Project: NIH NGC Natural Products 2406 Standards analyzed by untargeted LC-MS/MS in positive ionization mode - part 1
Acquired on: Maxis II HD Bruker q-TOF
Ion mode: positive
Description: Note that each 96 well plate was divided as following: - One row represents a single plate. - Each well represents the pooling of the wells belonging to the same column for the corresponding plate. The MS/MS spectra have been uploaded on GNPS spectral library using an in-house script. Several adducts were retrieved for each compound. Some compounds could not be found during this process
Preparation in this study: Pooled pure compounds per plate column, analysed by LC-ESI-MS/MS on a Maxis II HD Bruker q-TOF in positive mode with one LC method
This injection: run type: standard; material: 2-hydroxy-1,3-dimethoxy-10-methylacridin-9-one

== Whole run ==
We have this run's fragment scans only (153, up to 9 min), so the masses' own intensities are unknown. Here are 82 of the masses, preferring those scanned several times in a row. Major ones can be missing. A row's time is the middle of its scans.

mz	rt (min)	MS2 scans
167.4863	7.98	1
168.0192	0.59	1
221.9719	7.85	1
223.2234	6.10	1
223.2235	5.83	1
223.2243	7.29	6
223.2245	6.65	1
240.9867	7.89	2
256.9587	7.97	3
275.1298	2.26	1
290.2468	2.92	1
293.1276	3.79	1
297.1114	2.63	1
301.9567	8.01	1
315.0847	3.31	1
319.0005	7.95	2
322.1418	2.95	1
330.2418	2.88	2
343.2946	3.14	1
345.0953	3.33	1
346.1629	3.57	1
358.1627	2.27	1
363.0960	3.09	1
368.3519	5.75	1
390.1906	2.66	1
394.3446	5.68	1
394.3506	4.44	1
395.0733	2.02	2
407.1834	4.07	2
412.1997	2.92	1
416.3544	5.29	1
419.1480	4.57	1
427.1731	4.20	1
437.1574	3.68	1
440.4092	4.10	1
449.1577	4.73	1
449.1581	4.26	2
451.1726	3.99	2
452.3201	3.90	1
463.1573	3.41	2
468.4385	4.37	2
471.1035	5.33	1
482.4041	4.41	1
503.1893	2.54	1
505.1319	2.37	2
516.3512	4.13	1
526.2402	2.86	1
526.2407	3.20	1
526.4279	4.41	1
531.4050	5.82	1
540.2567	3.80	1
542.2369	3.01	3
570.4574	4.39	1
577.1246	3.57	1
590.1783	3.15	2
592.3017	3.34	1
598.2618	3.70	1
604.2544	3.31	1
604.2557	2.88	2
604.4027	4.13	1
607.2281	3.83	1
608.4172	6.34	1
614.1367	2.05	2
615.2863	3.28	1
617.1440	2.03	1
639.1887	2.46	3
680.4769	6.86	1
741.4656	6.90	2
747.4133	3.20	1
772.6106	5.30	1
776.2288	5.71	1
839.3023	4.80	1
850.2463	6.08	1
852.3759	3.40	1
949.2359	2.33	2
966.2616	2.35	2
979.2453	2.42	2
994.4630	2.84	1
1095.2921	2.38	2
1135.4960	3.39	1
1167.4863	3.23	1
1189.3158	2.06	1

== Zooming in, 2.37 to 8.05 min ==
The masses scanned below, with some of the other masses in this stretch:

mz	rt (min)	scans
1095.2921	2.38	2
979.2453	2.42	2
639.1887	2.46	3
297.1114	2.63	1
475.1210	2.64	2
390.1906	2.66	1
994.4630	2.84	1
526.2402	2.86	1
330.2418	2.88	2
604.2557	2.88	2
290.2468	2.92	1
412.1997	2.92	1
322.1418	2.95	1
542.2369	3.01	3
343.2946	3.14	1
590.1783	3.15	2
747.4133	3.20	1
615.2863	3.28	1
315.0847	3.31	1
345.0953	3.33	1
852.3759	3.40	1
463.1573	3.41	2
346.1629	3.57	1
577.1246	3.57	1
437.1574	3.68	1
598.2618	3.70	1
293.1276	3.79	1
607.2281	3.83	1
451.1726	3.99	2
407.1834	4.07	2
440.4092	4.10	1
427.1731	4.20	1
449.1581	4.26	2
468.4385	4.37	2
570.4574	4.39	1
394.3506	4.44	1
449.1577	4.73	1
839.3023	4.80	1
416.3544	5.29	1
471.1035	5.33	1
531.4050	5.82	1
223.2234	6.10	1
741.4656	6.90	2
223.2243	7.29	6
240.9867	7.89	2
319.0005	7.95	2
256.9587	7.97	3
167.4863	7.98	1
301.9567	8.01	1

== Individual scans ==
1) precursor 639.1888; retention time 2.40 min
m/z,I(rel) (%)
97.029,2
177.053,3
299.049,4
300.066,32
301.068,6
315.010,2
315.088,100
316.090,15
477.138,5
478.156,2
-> Likely formula C29H34O16 ([M+H]+, ion C29H35O16+). (p = 0.85).
Peaks:
- 315.088: C17H15O6+
- 477.138: C23H25O11+

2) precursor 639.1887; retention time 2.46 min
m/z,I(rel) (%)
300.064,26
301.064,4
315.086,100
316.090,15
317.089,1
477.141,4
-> Likely formula C29H34O16 ([M+H]+, ion C29H35O16+). (p = 0.86).
Peaks:
- 315.086: C17H15O6+

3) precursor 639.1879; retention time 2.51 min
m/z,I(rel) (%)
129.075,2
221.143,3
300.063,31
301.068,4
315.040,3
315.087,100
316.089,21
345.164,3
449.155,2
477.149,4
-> Likely formula C29H34O16 ([M+H]+, ion C29H35O16+). (p = 0.82).
Peaks:
- 315.087: C17H15O6+

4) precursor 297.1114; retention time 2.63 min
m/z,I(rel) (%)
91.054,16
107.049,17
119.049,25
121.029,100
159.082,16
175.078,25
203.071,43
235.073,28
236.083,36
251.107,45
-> Likely formula C18H16O4 ([M+H]+, ion C18H17O4+). (p = 0.82).
Peaks:
- 91.054: C7H7+
- 107.049: C7H7O+
- 119.049: C8H7O+
- 121.029: C7H5O2+
- 159.082: C11H11O+
- 203.071: C12H11O3+
- 235.073: C16H11O2+
- 251.107: C17H15O2+

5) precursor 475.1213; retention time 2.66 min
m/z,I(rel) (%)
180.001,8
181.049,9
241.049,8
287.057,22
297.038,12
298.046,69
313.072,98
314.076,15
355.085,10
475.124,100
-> Tentatively COc1c2c(cc3occ(-c4ccc(OC5OC(CO)C(O)C(O)C5O)cc4)c(=O)c13)OCO2 or a related isomer (C23H22O11, [M+H]+). (p = 0.55).
Peaks:
- 181.049: C9H9O4+
- 241.049: C14H9O4+
- 287.057: C15H11O6+
- 297.038: C16H9O6+
- 313.072: C17H13O6+
- 355.085: C19H15O7+
- 475.124: C23H23O11+ (precursor)

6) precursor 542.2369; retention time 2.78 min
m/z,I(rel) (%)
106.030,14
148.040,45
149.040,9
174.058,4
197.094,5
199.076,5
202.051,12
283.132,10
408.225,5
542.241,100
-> Likely formula C29H35NO9 ([M+H]+, ion C29H36NO9+). (p = 0.79). Class: Steroids and steroid derivatives.
Peaks:
- 106.030: C6H4NO+
- 148.040: C8H6NO2+
- 197.094: C14H13O+
- 199.076: C13H11O2+
- 202.051: C11H8NO3+
- 283.132: C18H19O3+
- 542.241: C29H36NO9+ (precursor)

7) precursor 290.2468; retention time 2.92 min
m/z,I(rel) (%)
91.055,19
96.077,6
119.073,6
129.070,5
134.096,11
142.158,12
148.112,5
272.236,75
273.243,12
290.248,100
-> Tentatively Preubetain B, CCCCCCCC1CC(O)C(Cc2ccccc2)N1C (C19H31NO, [M+H]+). (p = 0.60).
Possible structures for C19H31NO [M+H]+ (probability):
- 0.60 Preubetain B, CCCCCCCC1CC(O)C(Cc2ccccc2)N1C
- 0.40 none of these
Peaks:
- 91.055: C7H7+
- 129.070: C10H9+
- 134.096: C9H12N+
- 142.158: C9H20N+
- 148.112: C10H14N+
- 272.236: C19H30N+
- 290.248: C19H32NO+ (precursor)

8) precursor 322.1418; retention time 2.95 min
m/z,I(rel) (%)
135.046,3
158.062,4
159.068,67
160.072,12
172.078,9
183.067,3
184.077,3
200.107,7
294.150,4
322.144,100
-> Likely 2-[4-(3,4-Methylenedioxyphenyl)butyl]-4(1H)-quinolinone, O=c1cc(CCCCc2ccc3c(c2)OCO3)[nH]c2ccccc12 (C20H19NO3, [M+H]+). (p = 0.73).
Possible structures for C20H19NO3 [M+H]+ (probability):
- 0.73 2-[4-(3,4-Methylenedioxyphenyl)butyl]-4(1H)-quinolinone, O=c1cc(CCCCc2ccc3c(c2)OCO3)[nH]c2ccccc12
- 0.27 none of these
Peaks:
- 135.046: C8H7O2+ methylenedioxybenzyl or methoxybenzoyl
- 172.078: C11H10NO+ (piece *CCc1cc(=O)c2ccccc2[nH]1)
- 184.077: C12H10NO+
- 200.107: C13H14NO+ (piece *CCCCc1cc(=O)c2ccccc2[nH]1)
- 294.150: C19H20NO2+
- 322.144: C20H20NO3+ (precursor)

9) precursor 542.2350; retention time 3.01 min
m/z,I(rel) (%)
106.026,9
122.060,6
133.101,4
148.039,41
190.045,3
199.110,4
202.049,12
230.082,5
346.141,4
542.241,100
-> Likely formula C29H35NO9 ([M+H]+, ion C29H36NO9+). (p = 0.80).
Peaks:
- 122.060: C7H8NO+
- 133.101: C10H13+
- 148.039: C8H6NO2+
- 199.110: C14H15O+
- 202.049: C11H8NO3+
- 230.082: C13H12NO3+
- 542.241: C29H36NO9+ (precursor)

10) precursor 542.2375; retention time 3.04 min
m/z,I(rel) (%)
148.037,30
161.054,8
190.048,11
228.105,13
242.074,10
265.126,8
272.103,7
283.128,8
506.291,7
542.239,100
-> Best ion formula, uncertain: C29H36NO9+. (p = 0.58)

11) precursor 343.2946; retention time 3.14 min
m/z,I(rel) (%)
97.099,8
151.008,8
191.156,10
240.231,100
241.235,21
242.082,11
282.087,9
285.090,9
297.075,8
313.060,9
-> Best ion formula, uncertain: C19H39N2O3+. (p = 0.88).
Peaks:
- 240.231: C15H30NO+

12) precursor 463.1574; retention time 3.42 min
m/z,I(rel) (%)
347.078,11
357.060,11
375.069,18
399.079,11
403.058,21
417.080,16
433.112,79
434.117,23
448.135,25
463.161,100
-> Likely formula C23H26O10 ([M+H]+, ion C23H27O10+). This scan alone may not settle the call. (p = 0.88).
Possible structures for C23H26O10 [M+H]+ (probability):
- 0.11 Exoticin, COc1cc(-c2oc3c(OC)c(OC)c(OC)c(OC)c3c(=O)c2OC)cc(OC)c1OC
- 0.04 Purpurascenin, COc1cc(OC)c(-c2oc3c(OC)c(OC)c(OC)c(OC)c3c(=O)c2OC)cc1OC
- 0.85 none of these
Peaks:
- 347.078: C17H15O8+
- 375.069: C18H15O9+
- 433.112: C21H21O10+
- 463.161: C23H27O10+ (precursor)

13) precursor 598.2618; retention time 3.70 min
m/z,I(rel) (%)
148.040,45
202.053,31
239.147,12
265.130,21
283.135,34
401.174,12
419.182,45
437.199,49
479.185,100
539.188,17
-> Best ion formula, uncertain: C32H40NO10+. (p = 0.56).
Possible structures for C32H39NO10 [M+H]+ (probability):
- 0.22 Pyripyropene B, CCC(=O)OCC1(C)C(OC(C)=O)CCC2(C)C1CC(OC(C)=O)C1(C)Oc3cc(-c4cccnc4)oc(=O)c3C(O)C21
- 0.07 Pyripyropene D, CCC(=O)OC1CCC2(C)C(CC(OC(C)=O)C3(C)Oc4cc(-c5cccnc5)oc(=O)c4C(O)C23)C1(C)COC(C)=O
- 0.04 COC1c2c(cc(-c3cccnc3)oc2=O)OC2(C)C(OC(C)=O)CC3C(C)(COC(C)=O)C(OC(C)=O)CCC3(C)C12
- 0.67 none of these
Peaks:
- 148.040: C8H6NO2+
- 239.147: C10H23O6+
- 265.130: C11H21O7+
- 283.135: C18H19O3+
- 401.174: C26H25O4+
- 419.182: C26H27O5+
- 479.185: C31H27O5+
- 539.188: C29H31O10+

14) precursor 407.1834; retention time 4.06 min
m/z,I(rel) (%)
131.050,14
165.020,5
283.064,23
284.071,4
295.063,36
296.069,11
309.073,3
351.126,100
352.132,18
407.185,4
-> Likely formula C25H26O5 ([M+H]+, ion C25H27O5+). (p = 0.88). Class: Isoflavonoids.
Possible structures for C25H26O5 [M+H]+ (probability):
- 0.14 isolupalbigenin, CC(C)=CCc1cc(-c2coc3c(CC=C(C)C)c(O)cc(O)c3c2=O)ccc1O
- 0.14 lupalbigenin, CC(C)=CCc1cc(-c2coc3cc(O)c(CC=C(C)C)c(O)c3c2=O)ccc1O
- 0.72 none of these
Peaks:
- 131.050: C9H7O+
- 295.063: C17H11O5+
- 351.126: C21H19O5+
- 407.185: C25H27O5+ (precursor)

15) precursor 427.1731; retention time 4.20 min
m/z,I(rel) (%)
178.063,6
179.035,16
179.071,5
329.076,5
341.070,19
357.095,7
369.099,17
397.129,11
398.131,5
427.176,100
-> Likely formula C22H28O7 ([M+Na]+, ion C22H28NaO7+). Another ion of the same compound would help confirm this. (p = 0.79).
Peaks:
- 179.035: C9H7O4+
- 179.071: C10H11O3+
- 357.095: C17H18NaO7+
- 397.129: C20H22NaO7+
- 427.176: C22H28NaO7+ (precursor)

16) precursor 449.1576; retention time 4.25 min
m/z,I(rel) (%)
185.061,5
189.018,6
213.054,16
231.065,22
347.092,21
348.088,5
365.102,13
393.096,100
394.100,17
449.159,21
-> Comes out with scan 15, and together they fit one molecule, C22H28O7, as [M+Na]+ there and [M+2Na-H]+ here. Without that clue: Best ion formula, uncertain: C26H25O7+. (p = 0.55).
Possible structures for C26H24O7 [M+H]+ (probability):
- 0.09 COc1c(CC=C(C)C)c(O)cc2oc(=O)c3c4cc(O)c5c(c4oc3c12)C=CC(C)(C)O5
- 0.04 CC(C)=CCc1c(O)c(O)cc2c1oc1oc3c4c(c(C)c(O)c3c(=O)c12)OC(C)(C)C=C4
- 0.87 none of these
Peaks:
- 185.061: C12H9O2+
- 213.054: C13H9O3+
- 231.065: C13H11O4+
- 347.092: C21H15O5+
- 365.102: C21H17O6+
- 393.096: C22H17O7+
- 449.159: C26H25O7+ (precursor)

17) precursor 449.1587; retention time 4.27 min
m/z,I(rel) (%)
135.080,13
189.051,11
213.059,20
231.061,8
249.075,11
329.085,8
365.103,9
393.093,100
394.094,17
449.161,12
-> Comes out with scan 15, and the two masses fit one molecule, C22H28O7, as [M+Na]+ there and [M+2Na-H]+ here. Without that clue: Best ion formula, uncertain: C26H25O7+. (p = 0.67).
Peaks:
- 135.080: C9H11O+
- 249.075: C13H13O5+
- 329.085: C21H13O4+
- 365.103: C21H17O6+
- 393.093: C22H17O7+
- 449.161: C26H25O7+ (precursor)

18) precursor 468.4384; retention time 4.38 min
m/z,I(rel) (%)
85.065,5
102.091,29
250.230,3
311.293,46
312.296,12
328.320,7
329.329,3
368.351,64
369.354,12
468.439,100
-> Tentatively CCCCCCCCCCCCCCCCCC(=O)OCCN1C(C)(C)CC(O)CC1(C)C or a related isomer (C29H57NO3, [M+H]+). (p = 0.60).
Peaks:
- 85.065: C5H9O+
- 102.091: C5H12NO+
- 311.293: C20H39O2+
- 328.320: C20H42NO2+
- 368.351: C23H46NO2+
- 468.439: C29H58NO3+ (precursor)

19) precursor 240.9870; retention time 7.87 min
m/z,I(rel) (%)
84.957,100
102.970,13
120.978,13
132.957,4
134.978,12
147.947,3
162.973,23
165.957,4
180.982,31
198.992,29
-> Likely inorganic or metal-containing ion. (p = 0.80)

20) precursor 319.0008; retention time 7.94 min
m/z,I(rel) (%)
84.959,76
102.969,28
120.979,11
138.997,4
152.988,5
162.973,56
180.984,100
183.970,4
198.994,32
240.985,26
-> Likely inorganic or metal-containing ion. (p = 0.80)

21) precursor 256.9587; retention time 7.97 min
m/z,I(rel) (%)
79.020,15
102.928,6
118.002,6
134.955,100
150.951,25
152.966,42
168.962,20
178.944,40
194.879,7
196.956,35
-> Likely inorganic or metal-containing ion. (p = 0.80)

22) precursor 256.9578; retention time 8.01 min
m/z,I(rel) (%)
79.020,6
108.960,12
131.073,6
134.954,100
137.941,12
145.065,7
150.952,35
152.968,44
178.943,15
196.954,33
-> Likely inorganic or metal-containing ion. (p = 0.80)

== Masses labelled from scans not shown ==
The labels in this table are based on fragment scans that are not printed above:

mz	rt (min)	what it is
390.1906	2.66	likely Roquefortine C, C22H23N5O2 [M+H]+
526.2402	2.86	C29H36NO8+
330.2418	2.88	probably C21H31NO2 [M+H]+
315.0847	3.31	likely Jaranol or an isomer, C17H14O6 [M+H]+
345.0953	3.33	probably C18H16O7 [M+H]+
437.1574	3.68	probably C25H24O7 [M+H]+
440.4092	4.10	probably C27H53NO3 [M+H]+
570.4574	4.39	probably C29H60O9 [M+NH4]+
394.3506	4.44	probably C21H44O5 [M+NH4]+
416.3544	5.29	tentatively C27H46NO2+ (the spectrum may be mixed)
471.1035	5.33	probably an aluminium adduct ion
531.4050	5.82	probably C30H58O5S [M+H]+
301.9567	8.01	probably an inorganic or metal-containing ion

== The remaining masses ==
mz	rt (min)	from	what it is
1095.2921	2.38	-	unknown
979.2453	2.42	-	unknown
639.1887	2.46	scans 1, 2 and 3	probably C29H34O16 [M+H]+
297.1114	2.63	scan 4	probably C18H16O4 [M+H]+
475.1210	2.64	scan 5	tentatively COc1c2c(cc3occ(-c4ccc(OC5OC(CO)C(O)C(O)C5O)cc4)c(=O)c13)OCO2 or an isomer, C23H22O11 [M+H]+
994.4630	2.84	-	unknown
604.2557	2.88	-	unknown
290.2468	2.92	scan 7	tentatively Preubetain B, C19H31NO [M+H]+
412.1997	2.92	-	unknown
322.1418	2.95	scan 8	likely 2-[4-(3,4-Methylenedioxyphenyl)butyl]-4(1H)-quinolinone, C20H19NO3 [M+H]+
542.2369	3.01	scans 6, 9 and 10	probably C29H35NO9 [M+H]+
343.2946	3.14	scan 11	tentatively C19H39N2O3+
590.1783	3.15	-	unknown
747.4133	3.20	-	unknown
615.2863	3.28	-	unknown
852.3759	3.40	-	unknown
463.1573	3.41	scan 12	probably C23H26O10 [M+H]+
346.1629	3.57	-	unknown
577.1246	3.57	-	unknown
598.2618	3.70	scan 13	tentatively C32H40NO10+
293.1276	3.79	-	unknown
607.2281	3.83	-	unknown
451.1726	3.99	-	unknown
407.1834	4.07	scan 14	probably C25H26O5 [M+H]+
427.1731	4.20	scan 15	probably C22H28O7 [M+Na]+
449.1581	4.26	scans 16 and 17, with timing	tentatively C26H25O7+, though it may just be [M+2Na-H]+ of the molecule that gives 427.1731 (C22H28O7)
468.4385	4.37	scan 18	tentatively CCCCCCCCCCCCCCCCCC(=O)OCCN1C(C)(C)CC(O)CC1(C)C or an isomer, C29H57NO3 [M+H]+, usually a lab contaminant
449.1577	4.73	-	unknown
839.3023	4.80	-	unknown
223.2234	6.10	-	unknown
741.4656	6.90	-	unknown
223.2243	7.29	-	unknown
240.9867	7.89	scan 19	probably an inorganic or metal-containing ion
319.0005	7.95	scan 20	probably an inorganic or metal-containing ion
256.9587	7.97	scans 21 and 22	probably an inorganic or metal-containing ion
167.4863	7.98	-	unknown